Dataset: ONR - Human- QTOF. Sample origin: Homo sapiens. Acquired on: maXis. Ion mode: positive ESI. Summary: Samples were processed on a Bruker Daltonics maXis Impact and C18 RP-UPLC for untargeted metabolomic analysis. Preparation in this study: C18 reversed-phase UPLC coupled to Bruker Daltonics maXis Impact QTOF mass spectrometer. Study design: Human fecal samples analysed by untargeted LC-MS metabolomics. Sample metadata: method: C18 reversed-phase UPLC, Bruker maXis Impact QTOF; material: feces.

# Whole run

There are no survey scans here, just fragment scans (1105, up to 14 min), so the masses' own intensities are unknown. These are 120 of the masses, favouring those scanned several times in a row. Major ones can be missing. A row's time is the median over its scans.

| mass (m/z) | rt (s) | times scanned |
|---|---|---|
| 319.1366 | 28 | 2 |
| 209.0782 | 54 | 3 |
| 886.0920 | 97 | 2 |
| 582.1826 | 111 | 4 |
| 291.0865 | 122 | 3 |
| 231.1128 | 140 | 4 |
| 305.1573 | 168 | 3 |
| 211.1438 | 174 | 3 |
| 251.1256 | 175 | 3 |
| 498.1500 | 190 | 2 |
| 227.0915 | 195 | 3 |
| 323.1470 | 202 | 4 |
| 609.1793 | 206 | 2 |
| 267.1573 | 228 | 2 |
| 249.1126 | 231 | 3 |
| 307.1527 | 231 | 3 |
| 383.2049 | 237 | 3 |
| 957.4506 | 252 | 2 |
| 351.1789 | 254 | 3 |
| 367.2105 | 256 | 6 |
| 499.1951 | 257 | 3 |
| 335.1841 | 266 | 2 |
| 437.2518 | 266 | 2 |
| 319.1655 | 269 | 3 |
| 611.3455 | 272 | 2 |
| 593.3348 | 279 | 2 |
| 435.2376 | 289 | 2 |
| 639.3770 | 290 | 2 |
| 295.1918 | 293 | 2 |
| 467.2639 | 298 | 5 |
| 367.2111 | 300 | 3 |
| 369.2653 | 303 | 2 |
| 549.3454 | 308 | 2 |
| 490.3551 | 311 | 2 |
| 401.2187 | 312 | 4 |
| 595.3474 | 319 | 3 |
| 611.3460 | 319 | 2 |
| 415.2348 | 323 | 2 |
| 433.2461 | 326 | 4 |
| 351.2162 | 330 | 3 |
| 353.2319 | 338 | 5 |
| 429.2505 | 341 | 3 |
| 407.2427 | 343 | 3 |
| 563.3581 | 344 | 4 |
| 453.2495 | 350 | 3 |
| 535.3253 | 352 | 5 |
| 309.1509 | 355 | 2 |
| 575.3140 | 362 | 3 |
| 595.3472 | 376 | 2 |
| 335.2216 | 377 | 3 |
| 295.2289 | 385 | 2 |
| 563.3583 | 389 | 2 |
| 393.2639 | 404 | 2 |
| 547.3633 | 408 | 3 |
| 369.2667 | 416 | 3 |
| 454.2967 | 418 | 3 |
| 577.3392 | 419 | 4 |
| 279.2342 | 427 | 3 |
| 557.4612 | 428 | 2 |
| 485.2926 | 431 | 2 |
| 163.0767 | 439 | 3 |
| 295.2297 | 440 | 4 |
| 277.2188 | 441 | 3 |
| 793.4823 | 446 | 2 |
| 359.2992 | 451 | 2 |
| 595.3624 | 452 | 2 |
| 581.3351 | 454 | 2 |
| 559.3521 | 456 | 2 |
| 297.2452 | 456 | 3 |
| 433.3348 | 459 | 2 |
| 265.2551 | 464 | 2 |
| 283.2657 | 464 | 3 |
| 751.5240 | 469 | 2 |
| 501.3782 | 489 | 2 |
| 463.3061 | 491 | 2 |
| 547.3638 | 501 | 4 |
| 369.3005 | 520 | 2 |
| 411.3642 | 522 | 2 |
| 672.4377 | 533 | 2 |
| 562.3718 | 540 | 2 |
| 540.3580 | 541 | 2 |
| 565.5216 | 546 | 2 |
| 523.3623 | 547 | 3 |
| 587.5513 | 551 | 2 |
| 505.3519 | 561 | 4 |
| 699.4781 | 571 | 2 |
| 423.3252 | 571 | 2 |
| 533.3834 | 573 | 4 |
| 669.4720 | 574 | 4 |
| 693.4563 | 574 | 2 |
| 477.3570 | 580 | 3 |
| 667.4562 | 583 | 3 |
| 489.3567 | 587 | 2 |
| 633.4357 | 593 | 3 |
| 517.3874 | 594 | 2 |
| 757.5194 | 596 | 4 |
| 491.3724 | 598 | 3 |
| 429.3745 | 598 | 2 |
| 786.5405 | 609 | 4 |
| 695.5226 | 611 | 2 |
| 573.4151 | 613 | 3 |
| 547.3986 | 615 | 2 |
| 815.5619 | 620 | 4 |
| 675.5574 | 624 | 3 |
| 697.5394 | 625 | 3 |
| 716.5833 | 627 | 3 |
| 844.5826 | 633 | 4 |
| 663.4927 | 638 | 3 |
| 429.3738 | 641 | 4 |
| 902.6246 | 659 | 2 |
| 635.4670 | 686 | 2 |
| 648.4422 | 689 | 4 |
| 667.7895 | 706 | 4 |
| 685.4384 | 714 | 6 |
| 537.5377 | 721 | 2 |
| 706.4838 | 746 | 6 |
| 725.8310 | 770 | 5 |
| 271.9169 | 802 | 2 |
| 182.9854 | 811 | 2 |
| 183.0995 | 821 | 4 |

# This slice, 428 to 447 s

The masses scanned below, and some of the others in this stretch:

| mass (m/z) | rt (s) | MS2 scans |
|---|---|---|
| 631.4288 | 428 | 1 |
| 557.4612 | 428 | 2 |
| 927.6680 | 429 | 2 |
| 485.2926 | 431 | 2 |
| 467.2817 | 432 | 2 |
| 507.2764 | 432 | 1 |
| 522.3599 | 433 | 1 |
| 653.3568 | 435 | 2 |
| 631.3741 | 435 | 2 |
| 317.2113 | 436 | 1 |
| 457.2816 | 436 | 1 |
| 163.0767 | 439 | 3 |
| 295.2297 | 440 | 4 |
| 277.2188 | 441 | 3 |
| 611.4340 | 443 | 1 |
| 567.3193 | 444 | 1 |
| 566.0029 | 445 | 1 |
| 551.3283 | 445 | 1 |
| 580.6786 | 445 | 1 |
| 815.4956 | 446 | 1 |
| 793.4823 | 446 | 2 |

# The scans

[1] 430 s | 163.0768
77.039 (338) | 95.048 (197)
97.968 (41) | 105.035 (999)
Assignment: Composition C10H11O2+; not identified further. Estimated probability 1.00.
Assigned peaks:
- 105.035 = C7H5O+ loss of C3H6O
- 95.048 = C6H7O+ loss of C4H4O
- 77.039 = C6H5+ loss of C4H6O2
Chance of each structure:
- Allyl benzoate, C=CCOC(=O)c1ccccc1 as [M+H]+: 38%
- Benzoylacetone, CC(=O)CC(=O)c1ccccc1 as [M+H]+: 11%
- 3-hydroxypropyl benzoate, O=C(OCCCO)c1ccccc1 as [M+H-H2O]+: 6%
- something else: 45%

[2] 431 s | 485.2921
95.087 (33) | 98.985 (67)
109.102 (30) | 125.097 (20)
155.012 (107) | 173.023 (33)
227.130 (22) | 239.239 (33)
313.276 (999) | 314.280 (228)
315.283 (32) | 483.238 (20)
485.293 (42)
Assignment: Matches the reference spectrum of LPG 16:0: C22H45O9P, ion [M+H]+. Class: lysophosphatidylglycerol.
Assigned peaks:
- 485.293 = precursor
- 313.276 = C19H37O3+ loss of C3H9O6P
- 239.239 = C16H31O+
- 109.102 = C8H13+

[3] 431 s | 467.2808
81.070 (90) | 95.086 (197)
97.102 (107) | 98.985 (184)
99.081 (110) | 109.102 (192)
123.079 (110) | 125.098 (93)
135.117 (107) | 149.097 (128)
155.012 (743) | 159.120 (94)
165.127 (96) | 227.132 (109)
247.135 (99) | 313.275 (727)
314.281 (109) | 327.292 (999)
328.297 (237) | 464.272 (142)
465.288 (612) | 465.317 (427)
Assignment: Tentatively the lipid LPG 16:0 (C22H45O9P, [M+H-H2O]+). Another ion of the same compound would help confirm this. Estimated probability 0.55.
Assigned peaks:
- 327.292 = C20H39O3+ loss of C2H5O5P
- 313.275 = C19H37O3+ loss of C3H7O5P
- 247.135 = C15H19O3+
- 165.127 = C11H17O+
- 149.097 = C10H13O+
- 135.117 = C10H15+
- 125.098 = C8H13O+
- 109.102 = C8H13+
- 99.081 = C6H11O+
- 98.985 = H4O4P+
- 97.102 = C7H13+
- 95.086 = C7H11+
- 81.070 = C6H9+

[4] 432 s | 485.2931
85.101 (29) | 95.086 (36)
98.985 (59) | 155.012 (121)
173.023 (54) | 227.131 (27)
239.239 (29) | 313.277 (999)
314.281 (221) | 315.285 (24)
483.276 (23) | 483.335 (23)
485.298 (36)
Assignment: Tentatively the lipid LPG 16:0 (C22H45O9P, [M+H]+). Estimated probability 0.68.
Assigned peaks:
- 313.277 = C19H37O3+ loss of C3H9O6P
- 98.985 = H4O4P+

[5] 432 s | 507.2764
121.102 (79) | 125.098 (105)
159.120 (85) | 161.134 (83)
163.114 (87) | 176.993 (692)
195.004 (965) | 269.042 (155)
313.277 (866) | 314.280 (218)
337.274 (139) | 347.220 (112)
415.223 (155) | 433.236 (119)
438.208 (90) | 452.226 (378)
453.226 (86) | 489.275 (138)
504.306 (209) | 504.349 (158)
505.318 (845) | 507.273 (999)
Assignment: Appears at about the same time as scan 2, and the two masses fit one molecule, C22H45O9P, as [M+H]+ there and [M+Na]+ here. From this scan alone: No confident match or formula.

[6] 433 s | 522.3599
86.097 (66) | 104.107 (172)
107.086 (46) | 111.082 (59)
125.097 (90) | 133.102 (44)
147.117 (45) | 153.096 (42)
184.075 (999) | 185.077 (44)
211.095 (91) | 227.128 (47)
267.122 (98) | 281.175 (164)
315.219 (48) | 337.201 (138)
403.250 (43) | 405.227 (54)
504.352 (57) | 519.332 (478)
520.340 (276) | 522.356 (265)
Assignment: Lipid: LPC 18:1 (C26H52NO7P, [M+H]+).
Assigned peaks:
- 522.356 = precursor
- 504.352 = C26H51NO6P+ loss of H2O
- 281.175 = C16H25O4+
- 227.128 = C12H19O4+
- 211.095 = C11H15O4+
- 147.117 = C11H15+
- 133.102 = C10H13+
- 125.097 = C8H13O+
- 111.082 = C7H11O+
- 107.086 = C8H11+
- 104.107 = C5H14NO+
- 86.097 = C5H12N+

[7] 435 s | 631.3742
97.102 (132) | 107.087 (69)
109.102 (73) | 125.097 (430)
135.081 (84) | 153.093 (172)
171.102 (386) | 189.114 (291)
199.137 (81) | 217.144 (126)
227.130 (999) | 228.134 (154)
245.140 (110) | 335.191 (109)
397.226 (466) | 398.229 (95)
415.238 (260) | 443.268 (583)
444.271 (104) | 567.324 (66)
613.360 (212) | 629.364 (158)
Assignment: Ion C32H55O12+, likely [M+H]+ of C32H54O12; structure open. Estimated probability 0.95. Likely class: Glycerolipids.
Assigned peaks:
- 613.360 = C32H53O11+ loss of H2O
- 567.324 = C30H47O10+
- 443.268 = C23H39O8+ loss of C9H16O4
- 415.238 = C21H35O8+
- 397.226 = C21H33O7+
- 245.140 = C12H21O5+
- 227.130 = C12H19O4+
- 217.144 = C11H21O4+
- 189.114 = C9H17O4+
- 171.102 = C9H15O3+
- 153.093 = C9H13O2+
- 135.081 = C9H11O+
- 125.097 = C8H13O+
- 109.102 = C8H13+
- 107.087 = C8H11+
- 97.102 = C7H13+
Chance of each structure for C32H54O12 [M+H]+:
- CCOC(=O)CCCCCCCC(=O)OCC(COC(=O)CCCCCCCC(=O)O)OC(=O)CCCCCCCC(=O)O (in silico): 7%
- CCOC(=O)CCCCCCCC(=O)OC(COC(=O)CCCCCCCC(=O)O)COC(=O)CCCCCCCC(=O)O (in silico): 3%
- something else: 90%

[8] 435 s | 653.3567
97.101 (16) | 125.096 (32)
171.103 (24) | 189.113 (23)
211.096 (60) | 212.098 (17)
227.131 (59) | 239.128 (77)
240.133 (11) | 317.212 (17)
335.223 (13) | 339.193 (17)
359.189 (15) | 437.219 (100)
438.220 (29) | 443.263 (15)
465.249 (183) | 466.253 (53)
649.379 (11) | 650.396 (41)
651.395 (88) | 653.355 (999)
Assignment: Appears at about the same time as scan 7, and the two masses fit one molecule, C32H54O12, as [M+H]+ there and [M+Na]+ here. So this ion is probably C32H54NaO12+.
Assigned peaks:
- 653.355 = precursor
- 227.131 = C12H19O4+
- 189.113 = C9H17O4+
- 171.103 = C9H15O3+
- 125.096 = C8H13O+
- 97.101 = C7H13+

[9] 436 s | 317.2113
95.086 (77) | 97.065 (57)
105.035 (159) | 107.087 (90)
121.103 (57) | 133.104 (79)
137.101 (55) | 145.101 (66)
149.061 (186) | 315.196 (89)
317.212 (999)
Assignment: Tentatively the lipid FA 18:3;O (C18H30O3, [M+Na]+). Another ion of the same compound would help confirm this. Estimated probability 0.51.
Assigned peaks:
- 317.212 = precursor
- 149.061 = C9H9O2+
- 121.103 = C9H13+ loss of C9H17NaO3
- 107.087 = C8H11+
- 105.035 = C7H5O+
- 97.065 = C6H9O+
- 95.086 = C7H11+

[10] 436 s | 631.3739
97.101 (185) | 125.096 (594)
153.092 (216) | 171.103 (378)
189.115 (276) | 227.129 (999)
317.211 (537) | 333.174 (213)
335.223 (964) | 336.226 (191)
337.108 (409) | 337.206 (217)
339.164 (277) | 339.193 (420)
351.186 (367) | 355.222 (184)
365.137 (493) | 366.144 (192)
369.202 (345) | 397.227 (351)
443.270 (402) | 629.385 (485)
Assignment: Ion C32H55O12+, likely [M+H]+ of C32H54O12; structure open. Estimated probability 0.89. Likely class: Glycerolipids. A better scan would help confirm this.
Assigned peaks:
- 443.270 = C23H39O8+ loss of C9H16O4
- 397.227 = C21H33O7+
- 339.193 = C22H27O3+
- 337.206 = C19H29O5+
- 337.108 = C20H17O5+
- 335.223 = C20H31O4+
- 333.174 = C19H25O5+
- 317.211 = C20H29O3+
- 227.129 = C12H19O4+
- 189.115 = C9H17O4+
- 171.103 = C9H15O3+
- 153.092 = C9H13O2+
- 125.096 = C8H13O+
- 97.101 = C7H13+

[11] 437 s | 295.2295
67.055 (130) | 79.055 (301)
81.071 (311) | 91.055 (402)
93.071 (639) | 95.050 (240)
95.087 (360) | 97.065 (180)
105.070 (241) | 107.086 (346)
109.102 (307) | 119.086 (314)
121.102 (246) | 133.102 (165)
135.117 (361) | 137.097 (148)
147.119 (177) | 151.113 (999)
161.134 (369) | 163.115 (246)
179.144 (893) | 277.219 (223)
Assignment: Comes out with scan 9, and the two masses fit one molecule, C18H30O3, as [M+Na]+ there and [M+H]+ here. That would make the ion C18H31O3+.
Assigned peaks:
- 277.219 = C18H29O2+ loss of H2O
- 179.144 = C12H19O+ loss of C6H12O2
- 161.134 = C12H17+ loss of C6H14O3
- 151.113 = C10H15O+ loss of C8H16O2
- 147.119 = C11H15+ loss of C7H16O3
- 137.097 = C9H13O+ loss of C9H18O2
- 135.117 = C10H15+ loss of C8H16O3
- 133.102 = C10H13+ loss of C8H18O3
- 121.102 = C9H13+ loss of C9H18O3
- 119.086 = C9H11+ loss of C9H20O3
- 109.102 = C8H13+ loss of C10H18O3
- 107.086 = C8H11+ loss of C10H20O3
- 105.070 = C8H9+ loss of C10H22O3
- 97.065 = C6H9O+ loss of C12H22O2
- 95.087 = C7H11+
- 95.050 = C6H7O+
- 93.071 = C7H9+
- 91.055 = C7H7+
- 81.071 = C6H9+
- 79.055 = C6H7+
- 67.055 = C5H7+

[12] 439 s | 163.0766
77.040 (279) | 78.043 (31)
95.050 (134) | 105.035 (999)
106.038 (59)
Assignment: Composition C10H11O2+; not identified further. Estimated probability 1.00.
Assigned peaks:
- 105.035 = C7H5O+ loss of C3H6O
- 95.050 = C6H7O+ loss of C4H4O
- 77.040 = C6H5+ loss of C4H6O2
Chance of each structure:
- Allyl benzoate, C=CCOC(=O)c1ccccc1 as [M+H]+: 38%
- Benzoylacetone, CC(=O)CC(=O)c1ccccc1 as [M+H]+: 11%
- 3-hydroxypropyl benzoate, O=C(OCCCO)c1ccccc1 as [M+H-H2O]+: 6%
- something else: 45%

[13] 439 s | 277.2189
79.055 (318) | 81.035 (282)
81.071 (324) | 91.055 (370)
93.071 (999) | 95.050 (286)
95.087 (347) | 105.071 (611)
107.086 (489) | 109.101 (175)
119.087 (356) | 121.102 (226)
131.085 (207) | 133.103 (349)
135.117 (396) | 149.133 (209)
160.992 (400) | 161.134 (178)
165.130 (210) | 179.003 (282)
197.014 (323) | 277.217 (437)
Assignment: Composition C18H29O2+; not identified further. Estimated probability 0.99. Likely class: Fatty Acyls.
Assigned peaks:
- 277.217 = precursor
- 165.130 = C11H17O+ loss of C7H12O
- 161.134 = C12H17+ loss of C6H12O2
- 149.133 = C11H17+ loss of C7H12O2
- 135.117 = C10H15+ loss of C8H14O2
- 133.103 = C10H13+ loss of C8H16O2
- 131.085 = C10H11+ loss of C8H18O2
- 121.102 = C9H13+ loss of C9H16O2
- 119.087 = C9H11+ loss of C9H18O2
- 109.101 = C8H13+ loss of C10H16O2
- 107.086 = C8H11+ loss of C10H18O2
- 105.071 = C8H9+ loss of C10H20O2
- 95.087 = C7H11+ loss of C11H18O2
- 95.050 = C6H7O+ loss of C12H22O
- 93.071 = C7H9+ loss of C11H20O2
- 91.055 = C7H7+ loss of C11H22O2
- 81.071 = C6H9+ loss of C12H20O2
- 81.035 = C5H5O+ loss of C13H24O
- 79.055 = C6H7+ loss of C12H22O2

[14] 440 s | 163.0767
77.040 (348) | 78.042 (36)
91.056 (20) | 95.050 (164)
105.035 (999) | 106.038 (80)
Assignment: Composition C10H11O2+; not identified further. Estimated probability 1.00.
Assigned peaks:
- 105.035 = C7H5O+ loss of C3H6O
- 95.050 = C6H7O+ loss of C4H4O
- 77.040 = C6H5+ loss of C4H6O2

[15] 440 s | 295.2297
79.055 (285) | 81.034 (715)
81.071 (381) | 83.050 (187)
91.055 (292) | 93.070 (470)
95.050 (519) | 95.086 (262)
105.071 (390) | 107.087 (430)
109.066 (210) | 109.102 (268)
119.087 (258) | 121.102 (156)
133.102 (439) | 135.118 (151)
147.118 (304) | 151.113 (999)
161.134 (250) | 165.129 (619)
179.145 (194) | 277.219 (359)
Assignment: Appears at about the same time as scan 9, and together they fit one molecule, C18H30O3, as [M+Na]+ there and [M+H]+ here. The ion is then C18H31O3+.
Assigned peaks:
- 277.219 = C18H29O2+ loss of H2O
- 179.145 = C12H19O+ loss of C6H12O2
- 165.129 = C11H17O+ loss of C7H14O2
- 161.134 = C12H17+ loss of C6H14O3
- 151.113 = C10H15O+ loss of C8H16O2
- 147.118 = C11H15+ loss of C7H16O3
- 135.118 = C10H15+ loss of C8H16O3
- 133.102 = C10H13+ loss of C8H18O3
- 121.102 = C9H13+ loss of C9H18O3
- 119.087 = C9H11+ loss of C9H20O3
- 109.102 = C8H13+ loss of C10H18O3
- 109.066 = C7H9O+ loss of C11H22O2
- 107.087 = C8H11+ loss of C10H20O3
- 105.071 = C8H9+ loss of C10H22O3
- 95.086 = C7H11+
- 95.050 = C6H7O+
- 93.070 = C7H9+
- 91.055 = C7H7+
- 83.050 = C5H7O+
- 81.071 = C6H9+
- 81.034 = C5H5O+
- 79.055 = C6H7+

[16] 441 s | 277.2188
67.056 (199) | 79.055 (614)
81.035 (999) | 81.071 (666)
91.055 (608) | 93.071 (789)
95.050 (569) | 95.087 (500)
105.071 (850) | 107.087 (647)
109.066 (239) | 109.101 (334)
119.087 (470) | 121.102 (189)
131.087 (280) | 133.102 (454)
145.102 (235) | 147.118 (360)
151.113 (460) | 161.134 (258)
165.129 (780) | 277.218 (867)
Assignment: Composition C18H29O2+; not identified further. Estimated probability 1.00.
Assigned peaks:
- 277.218 = precursor
- 165.129 = C11H17O+ loss of C7H12O
- 161.134 = C12H17+ loss of C6H12O2
- 151.113 = C10H15O+ loss of C8H14O
- 147.118 = C11H15+ loss of C7H14O2
- 145.102 = C11H13+ loss of C7H16O2
- 133.102 = C10H13+ loss of C8H16O2
- 131.087 = C10H11+ loss of C8H18O2
- 121.102 = C9H13+ loss of C9H16O2
- 119.087 = C9H11+ loss of C9H18O2
- 109.101 = C8H13+ loss of C10H16O2
- 109.066 = C7H9O+ loss of C11H20O
- 107.087 = C8H11+ loss of C10H18O2
- 105.071 = C8H9+ loss of C10H20O2
- 95.087 = C7H11+ loss of C11H18O2
- 95.050 = C6H7O+ loss of C12H22O
- 93.071 = C7H9+ loss of C11H20O2
- 91.055 = C7H7+ loss of C11H22O2
- 81.071 = C6H9+ loss of C12H20O2
- 81.035 = C5H5O+ loss of C13H24O
- 79.055 = C6H7+ loss of C12H22O2
- 67.056 = C5H7+

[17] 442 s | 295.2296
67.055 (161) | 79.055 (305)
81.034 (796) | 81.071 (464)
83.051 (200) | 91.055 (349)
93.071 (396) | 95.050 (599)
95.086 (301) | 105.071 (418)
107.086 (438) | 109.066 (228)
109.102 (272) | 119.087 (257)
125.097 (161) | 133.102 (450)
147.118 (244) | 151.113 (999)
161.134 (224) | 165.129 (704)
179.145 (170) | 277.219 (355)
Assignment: Appears at about the same time as scan 9, and the two masses fit one molecule, C18H30O3, as [M+Na]+ there and [M+H]+ here. So this ion is probably C18H31O3+.
Assigned peaks:
- 277.219 = C18H29O2+ loss of H2O
- 179.145 = C12H19O+ loss of C6H12O2
- 165.129 = C11H17O+ loss of C7H14O2
- 161.134 = C12H17+ loss of C6H14O3
- 151.113 = C10H15O+ loss of C8H16O2
- 147.118 = C11H15+ loss of C7H16O3
- 133.102 = C10H13+ loss of C8H18O3
- 125.097 = C8H13O+ loss of C10H18O2
- 119.087 = C9H11+ loss of C9H20O3
- 109.102 = C8H13+ loss of C10H18O3
- 109.066 = C7H9O+ loss of C11H22O2
- 107.086 = C8H11+ loss of C10H20O3
- 105.071 = C8H9+ loss of C10H22O3
- 95.086 = C7H11+
- 95.050 = C6H7O+
- 93.071 = C7H9+
- 91.055 = C7H7+
- 83.051 = C5H7O+
- 81.071 = C6H9+
- 81.034 = C5H5O+
- 79.055 = C6H7+
- 67.055 = C5H7+

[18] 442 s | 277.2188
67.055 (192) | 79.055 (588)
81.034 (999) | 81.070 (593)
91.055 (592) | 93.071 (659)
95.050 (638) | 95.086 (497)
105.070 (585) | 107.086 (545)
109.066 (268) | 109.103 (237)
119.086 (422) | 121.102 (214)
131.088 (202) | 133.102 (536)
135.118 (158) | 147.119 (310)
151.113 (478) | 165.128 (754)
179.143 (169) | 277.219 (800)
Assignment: Composition C18H29O2+; not identified further. Estimated probability 1.00.
Assigned peaks:
- 277.219 = precursor
- 179.143 = C12H19O+ loss of C6H10O
- 165.128 = C11H17O+ loss of C7H12O
- 151.113 = C10H15O+ loss of C8H14O
- 147.119 = C11H15+ loss of C7H14O2
- 135.118 = C10H15+ loss of C8H14O2
- 133.102 = C10H13+ loss of C8H16O2
- 131.088 = C10H11+ loss of C8H18O2
- 121.102 = C9H13+ loss of C9H16O2
- 119.086 = C9H11+ loss of C9H18O2
- 109.103 = C8H13+ loss of C10H16O2
- 109.066 = C7H9O+ loss of C11H20O
- 107.086 = C8H11+ loss of C10H18O2
- 105.070 = C8H9+ loss of C10H20O2
- 95.086 = C7H11+ loss of C11H18O2
- 95.050 = C6H7O+ loss of C12H22O
- 93.071 = C7H9+ loss of C11H20O2
- 91.055 = C7H7+ loss of C11H22O2
- 81.070 = C6H9+ loss of C12H20O2
- 81.034 = C5H5O+ loss of C13H24O
- 79.055 = C6H7+ loss of C12H22O2
- 67.055 = C5H7+

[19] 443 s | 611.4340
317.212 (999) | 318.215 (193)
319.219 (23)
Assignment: Tentative composition C36H60NaO6+. Estimated probability 0.72.

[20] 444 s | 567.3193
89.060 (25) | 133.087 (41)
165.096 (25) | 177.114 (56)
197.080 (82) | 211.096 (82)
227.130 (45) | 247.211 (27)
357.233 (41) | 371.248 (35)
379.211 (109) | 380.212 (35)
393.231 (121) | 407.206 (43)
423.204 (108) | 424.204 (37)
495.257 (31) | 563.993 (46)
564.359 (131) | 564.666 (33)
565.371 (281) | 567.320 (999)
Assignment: Tentative composition C28H48NaO10+. Estimated probability 0.68.
Assigned peaks:
- 567.320 = precursor
- 423.204 = C20H32NaO8+ loss of C8H16O2
- 407.206 = C20H32NaO7+ loss of C8H16O3
- 371.248 = C20H35O6+ loss of C8H13NaO4
- 227.130 = C12H19O4+
- 177.114 = C8H17O4+
- 133.087 = C6H13O3+
- 89.060 = C4H9O2+

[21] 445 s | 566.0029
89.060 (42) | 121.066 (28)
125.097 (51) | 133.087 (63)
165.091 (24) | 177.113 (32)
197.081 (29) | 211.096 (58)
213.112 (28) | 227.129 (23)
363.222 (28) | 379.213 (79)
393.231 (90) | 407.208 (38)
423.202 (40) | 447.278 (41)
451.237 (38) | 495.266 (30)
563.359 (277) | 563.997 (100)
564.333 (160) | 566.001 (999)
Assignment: By mass alone: 89.060 C4H9O2+.

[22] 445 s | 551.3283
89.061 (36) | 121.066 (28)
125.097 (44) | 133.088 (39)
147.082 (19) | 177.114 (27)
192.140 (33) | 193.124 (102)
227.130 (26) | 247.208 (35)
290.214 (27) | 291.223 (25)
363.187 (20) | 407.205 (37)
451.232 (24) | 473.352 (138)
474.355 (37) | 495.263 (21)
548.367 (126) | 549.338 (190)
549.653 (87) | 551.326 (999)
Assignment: Losses from the precursor: C4H8 to 495.263. By mass alone: 89.061 C4H9O2+.

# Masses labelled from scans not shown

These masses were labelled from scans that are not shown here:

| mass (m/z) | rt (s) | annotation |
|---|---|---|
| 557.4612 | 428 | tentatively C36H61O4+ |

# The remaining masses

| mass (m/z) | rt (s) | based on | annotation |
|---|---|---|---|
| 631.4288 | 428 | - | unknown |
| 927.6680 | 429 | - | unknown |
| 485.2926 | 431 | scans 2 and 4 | putatively LPG 16:0, C22H45O9P [M+H]+ |
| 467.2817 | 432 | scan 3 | tentatively LPG 16:0, C22H45O9P [M+H-H2O]+ |
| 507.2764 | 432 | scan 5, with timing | probably [M+Na]+ of the molecule that gives 485.2926 (putatively LPG 16:0) |
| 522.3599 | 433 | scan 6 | LPC 18:1, C26H52NO7P [M+H]+ |
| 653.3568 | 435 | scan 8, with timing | probably [M+Na]+ of the molecule that gives 631.3741 (C32H54O12) |
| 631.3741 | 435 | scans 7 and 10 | probably C32H54O12 [M+H]+ |
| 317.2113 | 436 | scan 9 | tentatively FA 18:3;O, C18H30O3 [M+Na]+ |
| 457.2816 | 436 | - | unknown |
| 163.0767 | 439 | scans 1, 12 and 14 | C10H11O2+ |
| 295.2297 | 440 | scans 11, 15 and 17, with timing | probably [M+H]+ of the molecule that gives 317.2113 (tentatively FA 18:3;O) |
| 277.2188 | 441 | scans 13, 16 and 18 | C18H29O2+ |
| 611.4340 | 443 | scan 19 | tentatively C36H60NaO6+ |
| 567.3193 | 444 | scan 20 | tentatively C28H48NaO10+ |
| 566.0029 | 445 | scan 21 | unknown |
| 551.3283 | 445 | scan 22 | unknown |
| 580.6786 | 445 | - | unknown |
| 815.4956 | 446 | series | likely an ethoxylated polymer, in a series 44.026 Da apart in neutral mass |
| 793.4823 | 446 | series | likely an ethoxylated polymer, in a series 44.026 Da apart in neutral mass |

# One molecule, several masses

- At 431 s, 2 masses probably come from one molecule, putatively LPG 16:0 (C22H45O9P): 485.2926 [M+H]+ and 507.2764 [M+Na]+.
- At 435 s, 2 masses probably come from one molecule, C32H54O12: 631.3741 [M+H]+ and 653.3568 [M+Na]+.
- At 436 s, 2 masses probably come from one molecule, tentatively FA 18:3;O (C18H30O3): 317.2113 [M+Na]+ and 295.2297 [M+H]+.